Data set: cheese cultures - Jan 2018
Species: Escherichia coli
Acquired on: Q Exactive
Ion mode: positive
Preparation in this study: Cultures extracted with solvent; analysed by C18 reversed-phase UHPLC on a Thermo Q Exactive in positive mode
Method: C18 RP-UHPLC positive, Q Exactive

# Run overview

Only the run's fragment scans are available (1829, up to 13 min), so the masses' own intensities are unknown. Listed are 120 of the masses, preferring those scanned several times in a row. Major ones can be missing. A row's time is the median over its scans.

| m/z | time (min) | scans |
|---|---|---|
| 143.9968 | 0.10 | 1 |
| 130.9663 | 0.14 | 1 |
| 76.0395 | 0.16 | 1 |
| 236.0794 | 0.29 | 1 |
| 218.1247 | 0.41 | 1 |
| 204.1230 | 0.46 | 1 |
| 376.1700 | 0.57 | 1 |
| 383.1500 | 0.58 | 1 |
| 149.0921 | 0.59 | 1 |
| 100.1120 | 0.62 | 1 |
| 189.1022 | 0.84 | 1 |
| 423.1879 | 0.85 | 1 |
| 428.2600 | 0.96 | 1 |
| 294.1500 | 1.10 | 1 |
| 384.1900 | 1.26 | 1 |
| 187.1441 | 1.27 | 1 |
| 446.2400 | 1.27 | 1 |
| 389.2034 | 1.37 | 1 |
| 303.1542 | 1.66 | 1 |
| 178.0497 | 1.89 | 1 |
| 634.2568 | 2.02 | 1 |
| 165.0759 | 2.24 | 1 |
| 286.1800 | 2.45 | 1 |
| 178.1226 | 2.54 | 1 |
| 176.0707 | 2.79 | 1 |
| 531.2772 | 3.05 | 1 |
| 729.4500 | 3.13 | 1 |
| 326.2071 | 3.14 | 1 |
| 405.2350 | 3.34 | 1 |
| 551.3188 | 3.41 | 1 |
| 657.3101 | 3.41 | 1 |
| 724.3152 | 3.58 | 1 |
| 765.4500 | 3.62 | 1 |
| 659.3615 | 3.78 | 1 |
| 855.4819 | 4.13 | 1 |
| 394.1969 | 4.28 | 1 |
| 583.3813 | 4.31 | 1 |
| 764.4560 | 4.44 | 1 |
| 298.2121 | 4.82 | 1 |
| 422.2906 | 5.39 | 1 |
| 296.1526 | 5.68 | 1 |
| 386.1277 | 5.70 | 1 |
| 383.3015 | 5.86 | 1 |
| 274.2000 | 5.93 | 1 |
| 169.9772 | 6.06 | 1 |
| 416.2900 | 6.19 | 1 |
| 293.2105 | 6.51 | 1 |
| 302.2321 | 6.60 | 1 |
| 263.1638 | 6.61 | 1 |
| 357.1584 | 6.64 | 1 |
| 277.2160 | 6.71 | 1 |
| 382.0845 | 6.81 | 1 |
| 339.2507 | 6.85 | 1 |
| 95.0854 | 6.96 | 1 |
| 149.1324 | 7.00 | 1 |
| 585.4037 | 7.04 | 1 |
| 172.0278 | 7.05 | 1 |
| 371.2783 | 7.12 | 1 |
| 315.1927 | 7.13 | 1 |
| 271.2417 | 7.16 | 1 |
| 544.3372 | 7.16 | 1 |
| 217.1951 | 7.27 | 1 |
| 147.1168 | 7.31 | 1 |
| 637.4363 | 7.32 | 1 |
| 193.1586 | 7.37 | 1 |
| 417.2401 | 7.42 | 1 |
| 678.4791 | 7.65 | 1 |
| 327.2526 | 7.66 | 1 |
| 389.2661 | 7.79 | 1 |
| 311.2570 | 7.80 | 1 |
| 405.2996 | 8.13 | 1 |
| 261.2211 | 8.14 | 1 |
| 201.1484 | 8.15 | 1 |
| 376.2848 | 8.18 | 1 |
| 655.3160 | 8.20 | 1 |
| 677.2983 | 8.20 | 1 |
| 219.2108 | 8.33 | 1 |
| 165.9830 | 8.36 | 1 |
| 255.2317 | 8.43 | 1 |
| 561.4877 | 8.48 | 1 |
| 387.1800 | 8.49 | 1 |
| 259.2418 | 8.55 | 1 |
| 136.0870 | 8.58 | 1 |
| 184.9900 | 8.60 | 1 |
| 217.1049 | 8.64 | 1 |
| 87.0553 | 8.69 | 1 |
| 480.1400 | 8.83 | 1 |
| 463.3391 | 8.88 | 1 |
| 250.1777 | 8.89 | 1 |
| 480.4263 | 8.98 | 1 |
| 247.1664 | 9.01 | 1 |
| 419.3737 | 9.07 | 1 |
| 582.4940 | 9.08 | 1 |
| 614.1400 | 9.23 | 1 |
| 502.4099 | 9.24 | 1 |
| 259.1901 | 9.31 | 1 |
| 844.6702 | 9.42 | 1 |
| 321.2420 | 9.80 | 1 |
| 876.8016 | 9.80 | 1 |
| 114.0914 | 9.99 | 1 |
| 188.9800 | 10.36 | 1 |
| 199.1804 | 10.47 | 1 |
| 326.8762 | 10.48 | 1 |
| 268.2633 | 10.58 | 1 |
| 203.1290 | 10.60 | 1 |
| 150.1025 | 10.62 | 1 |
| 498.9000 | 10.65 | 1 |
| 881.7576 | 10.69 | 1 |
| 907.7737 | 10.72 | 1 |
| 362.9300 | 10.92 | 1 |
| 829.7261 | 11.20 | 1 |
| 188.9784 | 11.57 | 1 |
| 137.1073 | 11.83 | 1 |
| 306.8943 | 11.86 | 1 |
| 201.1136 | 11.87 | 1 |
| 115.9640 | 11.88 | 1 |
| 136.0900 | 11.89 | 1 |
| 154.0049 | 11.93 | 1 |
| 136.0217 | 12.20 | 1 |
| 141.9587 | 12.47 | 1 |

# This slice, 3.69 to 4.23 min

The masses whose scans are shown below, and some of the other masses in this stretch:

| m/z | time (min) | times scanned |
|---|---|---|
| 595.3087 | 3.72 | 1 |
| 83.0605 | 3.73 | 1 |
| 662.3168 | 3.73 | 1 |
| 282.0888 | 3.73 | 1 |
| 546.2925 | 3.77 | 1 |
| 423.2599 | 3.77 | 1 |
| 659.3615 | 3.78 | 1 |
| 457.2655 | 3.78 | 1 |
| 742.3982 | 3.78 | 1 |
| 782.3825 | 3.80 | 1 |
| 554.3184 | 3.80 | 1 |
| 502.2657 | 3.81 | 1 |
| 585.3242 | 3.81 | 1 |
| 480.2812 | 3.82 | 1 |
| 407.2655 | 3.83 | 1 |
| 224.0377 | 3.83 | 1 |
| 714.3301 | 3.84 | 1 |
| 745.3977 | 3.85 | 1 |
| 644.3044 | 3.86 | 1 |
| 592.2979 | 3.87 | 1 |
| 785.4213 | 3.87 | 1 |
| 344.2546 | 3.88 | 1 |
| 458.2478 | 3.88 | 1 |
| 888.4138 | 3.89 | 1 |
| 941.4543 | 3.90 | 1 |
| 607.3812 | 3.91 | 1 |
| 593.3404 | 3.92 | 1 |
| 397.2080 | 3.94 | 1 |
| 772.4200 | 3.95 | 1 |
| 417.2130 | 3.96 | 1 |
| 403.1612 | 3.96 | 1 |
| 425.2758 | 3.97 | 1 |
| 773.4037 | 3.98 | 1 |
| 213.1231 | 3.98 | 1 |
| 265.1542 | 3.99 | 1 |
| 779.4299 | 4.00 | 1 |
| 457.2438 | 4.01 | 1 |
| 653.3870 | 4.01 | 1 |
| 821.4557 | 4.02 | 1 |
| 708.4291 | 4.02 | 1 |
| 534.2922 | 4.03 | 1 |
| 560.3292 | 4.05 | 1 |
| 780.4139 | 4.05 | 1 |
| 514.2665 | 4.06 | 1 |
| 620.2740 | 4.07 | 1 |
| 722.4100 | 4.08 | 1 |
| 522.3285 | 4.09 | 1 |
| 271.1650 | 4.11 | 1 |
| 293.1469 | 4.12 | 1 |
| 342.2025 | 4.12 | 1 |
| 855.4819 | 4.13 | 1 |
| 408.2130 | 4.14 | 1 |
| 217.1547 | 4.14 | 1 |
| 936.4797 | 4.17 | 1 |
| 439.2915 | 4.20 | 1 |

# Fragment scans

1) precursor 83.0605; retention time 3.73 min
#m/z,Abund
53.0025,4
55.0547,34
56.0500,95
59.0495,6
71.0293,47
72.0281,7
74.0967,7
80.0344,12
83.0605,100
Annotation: Likely formula C4H6N2 ([M+H]+, ion C4H7N2+). Estimated probability 0.95.
Candidates for C4H6N2 [M+H]+, with the chance of each:
  Fomepizole, Cc1cn[nH]c1 48%
  4-methylimidazole, Cc1cnc[nH]1 6%
  something else 46%

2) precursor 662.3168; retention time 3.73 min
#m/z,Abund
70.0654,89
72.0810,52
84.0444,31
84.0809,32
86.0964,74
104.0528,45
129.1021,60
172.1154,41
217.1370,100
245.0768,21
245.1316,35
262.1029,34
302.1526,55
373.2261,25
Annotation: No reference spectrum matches. Formula: undetermined. Small ions: 129.1021 C6H13N2O+, 86.0964 C5H12N+, 84.0809 C5H10N+, 72.0810 C4H10N+, 70.0654 C4H8N+. Commonly read as 86.0964 (leucine or isoleucine immonium), 84.0809 (lysine or pipecolate immonium), 70.0654 (proline immonium), though other structures fit.

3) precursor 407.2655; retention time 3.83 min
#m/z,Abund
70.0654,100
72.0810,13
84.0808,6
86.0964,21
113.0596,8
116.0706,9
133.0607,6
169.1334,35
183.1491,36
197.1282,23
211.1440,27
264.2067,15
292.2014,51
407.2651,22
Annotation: Fragment formulas: 292.2014 C16H26N3O2+, 183.1491 C10H19N2O+, 70.0654 C4H8N+. Composition C21H35N4O4+; not identified further. Estimated probability 1.00.

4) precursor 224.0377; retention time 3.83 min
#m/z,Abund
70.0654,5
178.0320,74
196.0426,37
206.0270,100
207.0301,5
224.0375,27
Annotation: Peaks explained: 206.0270 C10H8NO2S+, 196.0426 C9H10NO2S+, 178.0320 C9H8NOS+. Likely formula C10H9NO3S ([M+H]+, ion C10H10NO3S+). Estimated probability 0.93.
Candidates for C10H9NO3S [M+H]+, with the chance of each:
  Dihydroaeruginoic acid, O=C(O)C1CSC(c2ccccc2O)=N1 13%
  something else 87%

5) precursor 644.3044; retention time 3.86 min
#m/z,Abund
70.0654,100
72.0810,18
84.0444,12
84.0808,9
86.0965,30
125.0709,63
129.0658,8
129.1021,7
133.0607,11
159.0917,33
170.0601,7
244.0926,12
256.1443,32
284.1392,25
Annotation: Likely formula C30H41N7O9 ([M+H]+, ion C30H42N7O9+). Estimated probability 0.90.
Candidates for C30H41N7O9 [M+H]+, with the chance of each:
  CC(C)C(NC(=O)C(CCC(N)=O)NC(=O)C(CC(=O)O)NC(=O)C(Cc1c[nH]c2ccccc12)NC(=O)C1CCCN1)C(=O)O (in silico) 19%
  something else 81%

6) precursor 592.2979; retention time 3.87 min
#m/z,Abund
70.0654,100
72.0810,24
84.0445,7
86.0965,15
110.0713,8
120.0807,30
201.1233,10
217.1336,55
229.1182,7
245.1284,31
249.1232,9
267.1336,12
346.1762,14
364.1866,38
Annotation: Peaks explained: 364.1866 C18H26N3O5+, 245.1284 C14H17N2O2+, 217.1336 C13H17N2O+, 120.0807 C8H10N+, 72.0810 C4H10N+, 70.0654 C4H8N+. Likely formula C28H41N5O9 ([M+H]+, ion C28H42N5O9+). Estimated probability 0.79. Likely class: Polypeptides.

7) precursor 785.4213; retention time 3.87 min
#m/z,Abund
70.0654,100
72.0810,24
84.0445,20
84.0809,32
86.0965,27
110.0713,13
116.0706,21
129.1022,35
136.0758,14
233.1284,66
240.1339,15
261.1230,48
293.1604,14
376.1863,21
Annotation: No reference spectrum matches. Formula: undetermined. Small ions: 129.1022 C6H13N2O+, 86.0965 C5H12N+, 84.0809 C5H10N+, 72.0810 C4H10N+, 70.0654 C4H8N+. Commonly read as 86.0965 (leucine or isoleucine immonium), 84.0809 (lysine or pipecolate immonium), 70.0654 (proline immonium), though other structures fit.

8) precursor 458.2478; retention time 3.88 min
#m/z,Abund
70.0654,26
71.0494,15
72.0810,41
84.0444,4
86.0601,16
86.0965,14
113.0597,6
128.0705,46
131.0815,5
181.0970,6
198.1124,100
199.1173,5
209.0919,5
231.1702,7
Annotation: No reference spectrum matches. Tentative formulas, best first: C25H36N3O3S+, score 0.11. Small ions: 128.0705 C6H10NO2+, 86.0601 C4H8NO+, 72.0810 C4H10N+, 71.0494 C4H7O+, 70.0654 C4H8N+. Commonly read as 70.0654 (proline immonium), though other structures fit.

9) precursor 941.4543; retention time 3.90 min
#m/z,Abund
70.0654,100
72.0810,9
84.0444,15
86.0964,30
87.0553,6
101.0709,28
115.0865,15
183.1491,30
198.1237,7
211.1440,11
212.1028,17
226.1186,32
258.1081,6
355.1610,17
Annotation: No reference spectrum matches. Formula: undetermined. Small ions: 115.0865 C5H11N2O+, 101.0709 C4H9N2O+, 86.0964 C5H12N+, 84.0444 C4H6NO+, 70.0654 C4H8N+. Commonly read as 86.0964 (leucine or isoleucine immonium), 70.0654 (proline immonium), though other structures fit.

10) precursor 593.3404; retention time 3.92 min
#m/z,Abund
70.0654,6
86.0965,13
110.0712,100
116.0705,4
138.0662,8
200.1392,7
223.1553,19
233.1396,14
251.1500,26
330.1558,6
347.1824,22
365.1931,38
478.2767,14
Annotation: Likely formula C27H44N8O7 ([M+H]+, ion C27H45N8O7+). Estimated probability 1.00. Likely class: Polypeptides.

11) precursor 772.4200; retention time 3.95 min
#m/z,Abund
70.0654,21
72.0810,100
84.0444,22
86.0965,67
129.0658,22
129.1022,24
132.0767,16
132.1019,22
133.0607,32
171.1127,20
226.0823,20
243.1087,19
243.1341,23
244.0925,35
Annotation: Composition C33H58N9O12+; not identified further. Estimated probability 0.93.

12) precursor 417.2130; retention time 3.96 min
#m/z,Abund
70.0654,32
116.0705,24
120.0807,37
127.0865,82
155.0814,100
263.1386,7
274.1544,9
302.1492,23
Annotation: Likely formula C21H28N4O5 ([M+H]+, ion C21H29N4O5+). Estimated probability 1.00. Likely class: Polypeptides.
Candidates for C21H28N4O5 [M+H]+, with the chance of each:
  NCC(=O)N1CCCC1C(=O)NC(Cc1ccccc1)C(=O)N1CCCC1C(=O)O (in silico) 21%
  something else 79%

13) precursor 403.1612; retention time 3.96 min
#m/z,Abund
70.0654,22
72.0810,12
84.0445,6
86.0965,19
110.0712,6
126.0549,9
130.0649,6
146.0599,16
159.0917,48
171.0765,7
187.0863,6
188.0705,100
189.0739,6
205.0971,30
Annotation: Likely formula C19H22N4O6 ([M+H]+, ion C19H23N4O6+). Estimated probability 0.91.
Candidates, with the chance of each:
  O=C1CCC(C(=O)NC(CO)C(=O)NC(Cc2c[nH]c3ccccc23)C(=O)O)N1 as [M+H]+ (in silico) 10%
  NC(CCC(=O)O)C(=O)NC(CO)C(=O)NC(Cc1c[nH]c2ccccc12)C(=O)O as [M+H-H2O]+ 4%
  C=C(NC(C)=O)C(=O)NC(CO)C(=O)NC(Cc1c[nH]c2ccccc12)C(=O)O as [M+H]+ (in silico) 3%
  something else 83%

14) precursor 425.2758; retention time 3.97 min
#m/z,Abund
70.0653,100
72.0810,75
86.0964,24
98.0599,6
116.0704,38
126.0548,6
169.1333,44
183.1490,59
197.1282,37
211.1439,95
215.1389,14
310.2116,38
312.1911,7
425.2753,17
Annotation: Assigned product ions: 211.1439 C11H19N2O2+, 72.0810 C4H10N+, 70.0653 C4H8N+. Likely formula C21H36N4O5 ([M+H]+, ion C21H37N4O5+). Estimated probability 1.00.
Candidates for C21H36N4O5 [M+H]+, with the chance of each:
  CC(C)CC(N)C(=O)N1CCCC1C(=O)NC(C(=O)N1CCCC1C(=O)O)C(C)C (in silico) 11%
  CCC(C)C(N)C(=O)N1CCCC1C(=O)NC(C(=O)N1CCCC1C(=O)O)C(C)C (in silico) 3%
  something else 86%

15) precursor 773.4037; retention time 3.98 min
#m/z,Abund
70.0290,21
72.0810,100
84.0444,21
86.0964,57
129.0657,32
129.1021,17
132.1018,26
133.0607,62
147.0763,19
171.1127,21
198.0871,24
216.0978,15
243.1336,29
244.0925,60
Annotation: Likely formula C33H56N8O13 ([M+H]+, ion C33H57N8O13+). Estimated probability 0.92.

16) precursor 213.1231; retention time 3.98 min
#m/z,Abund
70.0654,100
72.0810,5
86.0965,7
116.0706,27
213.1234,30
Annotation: Likely formula C10H16N2O3 ([M+H]+, ion C10H17N2O3+). Estimated probability 1.00. Likely class: Carboxylic acids and derivatives.
Candidates for C10H16N2O3 [M+H]+, with the chance of each:
  Pro-Pro, O=C(O)C1CCCN1C(=O)C1CCCN1 36%
  something else 64%

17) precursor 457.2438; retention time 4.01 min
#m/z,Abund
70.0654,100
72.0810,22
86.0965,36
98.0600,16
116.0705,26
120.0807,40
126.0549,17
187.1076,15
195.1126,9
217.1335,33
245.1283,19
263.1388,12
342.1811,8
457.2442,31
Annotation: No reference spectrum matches. Tentative formulas, best first: C24H33N4O5+, score 0.35. Small ions: 120.0807 C8H10N+, 116.0705 C5H10NO2+, 86.0965 C5H12N+, 72.0810 C4H10N+, 70.0654 C4H8N+. Commonly read as 120.0807 (phenylalanine immonium), 86.0965 (leucine or isoleucine immonium), 70.0654 (proline immonium), though other structures fit.

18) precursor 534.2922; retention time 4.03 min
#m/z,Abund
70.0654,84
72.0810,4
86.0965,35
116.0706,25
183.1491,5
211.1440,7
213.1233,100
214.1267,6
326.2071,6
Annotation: Fragments: 213.1233 C10H17N2O3+, 86.0965 C5H12N+, 70.0654 C4H8N+. Likely formula C26H39N5O7 ([M+H]+, ion C26H40N5O7+). Estimated probability 0.96.

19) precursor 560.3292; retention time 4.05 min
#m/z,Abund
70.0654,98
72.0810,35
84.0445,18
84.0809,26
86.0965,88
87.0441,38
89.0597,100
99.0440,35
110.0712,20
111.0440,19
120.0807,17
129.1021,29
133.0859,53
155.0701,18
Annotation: Composition C24H50NO13+; not identified further. A better scan would help confirm this. Estimated probability 0.91.

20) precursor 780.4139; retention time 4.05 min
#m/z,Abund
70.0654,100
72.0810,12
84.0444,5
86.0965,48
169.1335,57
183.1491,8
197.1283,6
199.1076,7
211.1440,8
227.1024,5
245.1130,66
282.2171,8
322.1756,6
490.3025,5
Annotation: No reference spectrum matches. Formula: undetermined. Small ions: 169.1335 C9H17N2O+, 86.0965 C5H12N+, 72.0810 C4H10N+, 70.0654 C4H8N+. Commonly read as 86.0965 (leucine or isoleucine immonium), 70.0654 (proline immonium), though other structures fit.

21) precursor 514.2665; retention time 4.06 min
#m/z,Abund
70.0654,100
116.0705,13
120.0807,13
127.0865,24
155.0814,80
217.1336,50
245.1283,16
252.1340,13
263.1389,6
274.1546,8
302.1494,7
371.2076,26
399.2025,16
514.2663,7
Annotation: Likely formula C26H35N5O6 ([M+H]+, ion C26H36N5O6+). Estimated probability 1.00.
Candidates for C26H35N5O6 [M+H]+, with the chance of each:
  O=C(NCC(=O)N1CCCC1C(=O)NC(Cc1ccccc1)C(=O)N1CCCC1C(=O)O)C1CCCN1 (in silico) 21%
  something else 79%

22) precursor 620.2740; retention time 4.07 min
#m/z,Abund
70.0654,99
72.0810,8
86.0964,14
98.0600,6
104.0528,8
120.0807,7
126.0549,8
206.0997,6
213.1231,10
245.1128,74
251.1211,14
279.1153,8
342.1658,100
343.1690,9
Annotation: Likely formula C29H41N5O8S ([M+H]+, ion C29H42N5O8S+). Estimated probability 1.00.
Candidates for C29H41N5O8S [M+H]+, with the chance of each:
  CSCCC(N)C(=O)NC(Cc1ccccc1)C(=O)N1CCCC1C(=O)N1CCCC1C(=O)NC(CCC(=O)O)C(=O)O (in silico) 22%
  something else 78%

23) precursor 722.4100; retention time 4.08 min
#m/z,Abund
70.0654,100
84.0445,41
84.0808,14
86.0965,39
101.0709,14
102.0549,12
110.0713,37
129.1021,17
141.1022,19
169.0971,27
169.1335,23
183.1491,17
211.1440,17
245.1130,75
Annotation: Likely formula C34H55N7O10 ([M+H]+, ion C34H56N7O10+). Estimated probability 0.91.
Candidates for C34H55N7O10 [M+H]+, with the chance of each:
  CC(C)CC(NC(=O)C1CCCN1C(=O)C(C)N)C(=O)N1CCCC1C(=O)NC(C(=O)N1CCCC1C(=O)NC(CCC(=O)O)C(=O)O)C(C)C (in silico) 17%
  something else 83%

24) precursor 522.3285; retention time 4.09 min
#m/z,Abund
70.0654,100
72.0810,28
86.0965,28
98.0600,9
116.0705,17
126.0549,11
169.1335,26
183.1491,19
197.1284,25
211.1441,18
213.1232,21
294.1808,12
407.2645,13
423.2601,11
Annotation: Likely formula C26H43N5O6 ([M+H]+, ion C26H44N5O6+). Estimated probability 0.92. Likely class: Polypeptides.

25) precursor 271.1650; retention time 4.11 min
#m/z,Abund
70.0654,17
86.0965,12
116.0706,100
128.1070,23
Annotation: Likely formula C13H22N2O4 ([M+H]+, ion C13H23N2O4+). Estimated probability 1.00.
Candidates for C13H22N2O4 [M+H]+, with the chance of each:
  CC(=O)NC(CC(C)C)C(=O)N1CCCC1C(=O)O 10%
  CCC(C)C(NC(C)=O)C(=O)N1CCCC1C(=O)O (in silico) 7%
  something else 83%

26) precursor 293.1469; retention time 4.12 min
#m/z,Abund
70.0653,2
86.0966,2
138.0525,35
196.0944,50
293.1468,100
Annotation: Comes out with scan 25, and the two masses fit one molecule, C13H22N2O4, as [M+H]+ there and [M+Na]+ here. So this ion is probably C13H22N2NaO4+.
Candidates for C13H22N2O4 [M+Na]+, with the chance of each:
  CCC(C)C(NC(C)=O)C(=O)N1CCCC1C(=O)O (in silico) 6%
  CC(=O)NC(CC(C)C)C(=O)N1CCCC1C(=O)O 4%
  something else 90%

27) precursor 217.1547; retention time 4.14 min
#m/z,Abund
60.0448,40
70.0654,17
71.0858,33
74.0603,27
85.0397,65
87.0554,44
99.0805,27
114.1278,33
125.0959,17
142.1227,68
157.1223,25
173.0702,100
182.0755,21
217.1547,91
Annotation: Assigned product ions: 142.1227 C8H16NO+, 114.1278 C7H16N+, 87.0554 C3H7N2O+, 85.0397 C3H5N2O+, 71.0858 C5H11+, 60.0448 C2H6NO+. Likely formula C10H20N2O3 ([M+H]+, ion C10H21N2O3+). Estimated probability 0.85.

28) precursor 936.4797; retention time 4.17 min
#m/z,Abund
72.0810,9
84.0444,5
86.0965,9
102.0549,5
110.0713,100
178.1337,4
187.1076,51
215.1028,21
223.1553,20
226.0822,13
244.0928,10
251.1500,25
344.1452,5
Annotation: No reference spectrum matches. Formula: undetermined. Small ions: 110.0713 C5H8N3+, 102.0549 C4H8NO2+, 86.0965 C5H12N+, 84.0444 C4H6NO+, 72.0810 C4H10N+. Commonly read as 110.0713 (histidine immonium), though other structures fit.

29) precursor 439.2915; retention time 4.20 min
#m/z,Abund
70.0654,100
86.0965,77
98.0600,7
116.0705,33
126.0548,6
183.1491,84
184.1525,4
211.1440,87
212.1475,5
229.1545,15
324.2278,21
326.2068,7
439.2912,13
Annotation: Likely formula C22H38N4O5 ([M+H]+, ion C22H39N4O5+). Estimated probability 0.97.
Candidates for C22H38N4O5 [M+H]+, with the chance of each:
  CC(C)CC(N)C(=O)N1CCCC1C(=O)N1CCCC1C(=O)NC(CC(C)C)C(=O)O 4%
  CCC(C)C(NC(=O)C1CCCN1C(=O)C1CCCN1C(=O)C(N)CC(C)C)C(=O)O (in silico) 4%
  CCC(C)C(N)C(=O)N1CCCC1C(=O)N1CCCC1C(=O)NC(C(=O)O)C(C)CC (in silico) 3%
  CCC(C)C(N)C(=O)N1CCCC1C(=O)N1CCCC1C(=O)NC(CC(C)C)C(=O)O (in silico) 3%
  something else 86%

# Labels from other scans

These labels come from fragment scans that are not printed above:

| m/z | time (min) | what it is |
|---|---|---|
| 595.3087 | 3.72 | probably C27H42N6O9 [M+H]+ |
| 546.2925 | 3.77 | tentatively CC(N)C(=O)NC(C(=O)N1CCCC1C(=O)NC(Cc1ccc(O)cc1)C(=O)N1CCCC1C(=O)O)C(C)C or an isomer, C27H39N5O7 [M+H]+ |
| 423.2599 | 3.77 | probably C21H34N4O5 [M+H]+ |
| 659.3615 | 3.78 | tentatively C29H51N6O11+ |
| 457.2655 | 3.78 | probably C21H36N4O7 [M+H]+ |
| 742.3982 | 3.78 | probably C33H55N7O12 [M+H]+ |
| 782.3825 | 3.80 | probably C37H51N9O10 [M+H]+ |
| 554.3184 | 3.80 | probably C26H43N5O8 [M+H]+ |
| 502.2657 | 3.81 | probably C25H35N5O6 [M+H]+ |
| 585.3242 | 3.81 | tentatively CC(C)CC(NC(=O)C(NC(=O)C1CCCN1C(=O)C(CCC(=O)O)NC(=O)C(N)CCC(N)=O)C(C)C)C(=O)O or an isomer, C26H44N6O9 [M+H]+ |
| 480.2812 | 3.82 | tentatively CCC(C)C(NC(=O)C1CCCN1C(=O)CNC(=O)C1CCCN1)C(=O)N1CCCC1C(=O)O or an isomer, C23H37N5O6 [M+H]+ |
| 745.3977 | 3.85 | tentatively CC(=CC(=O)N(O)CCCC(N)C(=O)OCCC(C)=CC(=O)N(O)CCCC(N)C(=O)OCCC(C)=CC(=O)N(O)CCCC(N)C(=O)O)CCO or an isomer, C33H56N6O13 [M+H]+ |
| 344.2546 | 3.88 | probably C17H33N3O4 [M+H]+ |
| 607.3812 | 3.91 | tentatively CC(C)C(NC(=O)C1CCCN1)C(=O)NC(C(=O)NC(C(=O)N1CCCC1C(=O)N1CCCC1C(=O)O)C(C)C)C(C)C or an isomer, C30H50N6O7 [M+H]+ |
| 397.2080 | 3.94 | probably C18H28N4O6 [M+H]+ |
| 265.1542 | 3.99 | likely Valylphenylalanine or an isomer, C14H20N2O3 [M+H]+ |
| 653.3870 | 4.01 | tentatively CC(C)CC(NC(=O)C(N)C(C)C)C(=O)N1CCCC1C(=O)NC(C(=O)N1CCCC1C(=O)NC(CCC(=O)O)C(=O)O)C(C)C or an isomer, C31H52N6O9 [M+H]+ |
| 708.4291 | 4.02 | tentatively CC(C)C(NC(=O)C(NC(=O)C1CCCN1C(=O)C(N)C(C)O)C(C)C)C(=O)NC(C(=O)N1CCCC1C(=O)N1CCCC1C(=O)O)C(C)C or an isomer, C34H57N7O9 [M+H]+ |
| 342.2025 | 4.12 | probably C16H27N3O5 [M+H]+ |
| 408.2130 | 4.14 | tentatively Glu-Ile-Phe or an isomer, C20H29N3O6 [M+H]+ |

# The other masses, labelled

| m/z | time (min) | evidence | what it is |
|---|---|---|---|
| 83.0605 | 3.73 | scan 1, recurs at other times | probably C4H6N2 [M+H]+ (perhaps background, or a peak's tail) |
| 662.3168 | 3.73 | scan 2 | no label |
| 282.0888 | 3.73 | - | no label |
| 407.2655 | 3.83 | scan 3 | C21H35N4O4+ |
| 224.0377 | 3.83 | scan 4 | probably C10H9NO3S [M+H]+ |
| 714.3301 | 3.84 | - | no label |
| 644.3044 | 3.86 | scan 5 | probably C30H41N7O9 [M+H]+ |
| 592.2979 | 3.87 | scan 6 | probably C28H41N5O9 [M+H]+ |
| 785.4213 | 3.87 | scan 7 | no label |
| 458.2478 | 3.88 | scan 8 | no label |
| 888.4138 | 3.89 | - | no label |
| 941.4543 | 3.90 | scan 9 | no label |
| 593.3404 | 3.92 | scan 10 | probably C27H44N8O7 [M+H]+ |
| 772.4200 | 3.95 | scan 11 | C33H58N9O12+ |
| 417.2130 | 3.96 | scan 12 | probably C21H28N4O5 [M+H]+ |
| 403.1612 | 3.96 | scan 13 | probably C19H22N4O6 [M+H]+ |
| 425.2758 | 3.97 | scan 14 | probably C21H36N4O5 [M+H]+ |
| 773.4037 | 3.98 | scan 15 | probably C33H56N8O13 [M+H]+ |
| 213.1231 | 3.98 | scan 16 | probably C10H16N2O3 [M+H]+ |
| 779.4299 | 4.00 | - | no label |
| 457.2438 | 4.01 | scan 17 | no label |
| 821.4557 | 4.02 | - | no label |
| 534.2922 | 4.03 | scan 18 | probably C26H39N5O7 [M+H]+ |
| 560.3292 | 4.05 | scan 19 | probably C24H50NO13+ |
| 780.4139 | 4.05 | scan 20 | no label |
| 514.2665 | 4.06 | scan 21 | probably C26H35N5O6 [M+H]+ |
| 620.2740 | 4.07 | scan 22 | probably C29H41N5O8S [M+H]+ |
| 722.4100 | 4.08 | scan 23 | probably C34H55N7O10 [M+H]+ |
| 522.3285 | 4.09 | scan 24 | probably C26H43N5O6 [M+H]+ |
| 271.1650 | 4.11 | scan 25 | probably C13H22N2O4 [M+H]+ |
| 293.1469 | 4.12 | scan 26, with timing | probably [M+Na]+ of the molecule that gives 271.1650 (C13H22N2O4) |
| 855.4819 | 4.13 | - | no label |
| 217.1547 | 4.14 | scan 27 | probably C10H20N2O3 [M+H]+ |
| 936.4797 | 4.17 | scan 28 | no label |
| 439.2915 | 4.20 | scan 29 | probably C22H38N4O5 [M+H]+ |

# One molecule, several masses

- At 4.11 min, 2 masses probably come from one molecule, C13H22N2O4: 271.1650 [M+H]+ and 293.1469 [M+Na]+.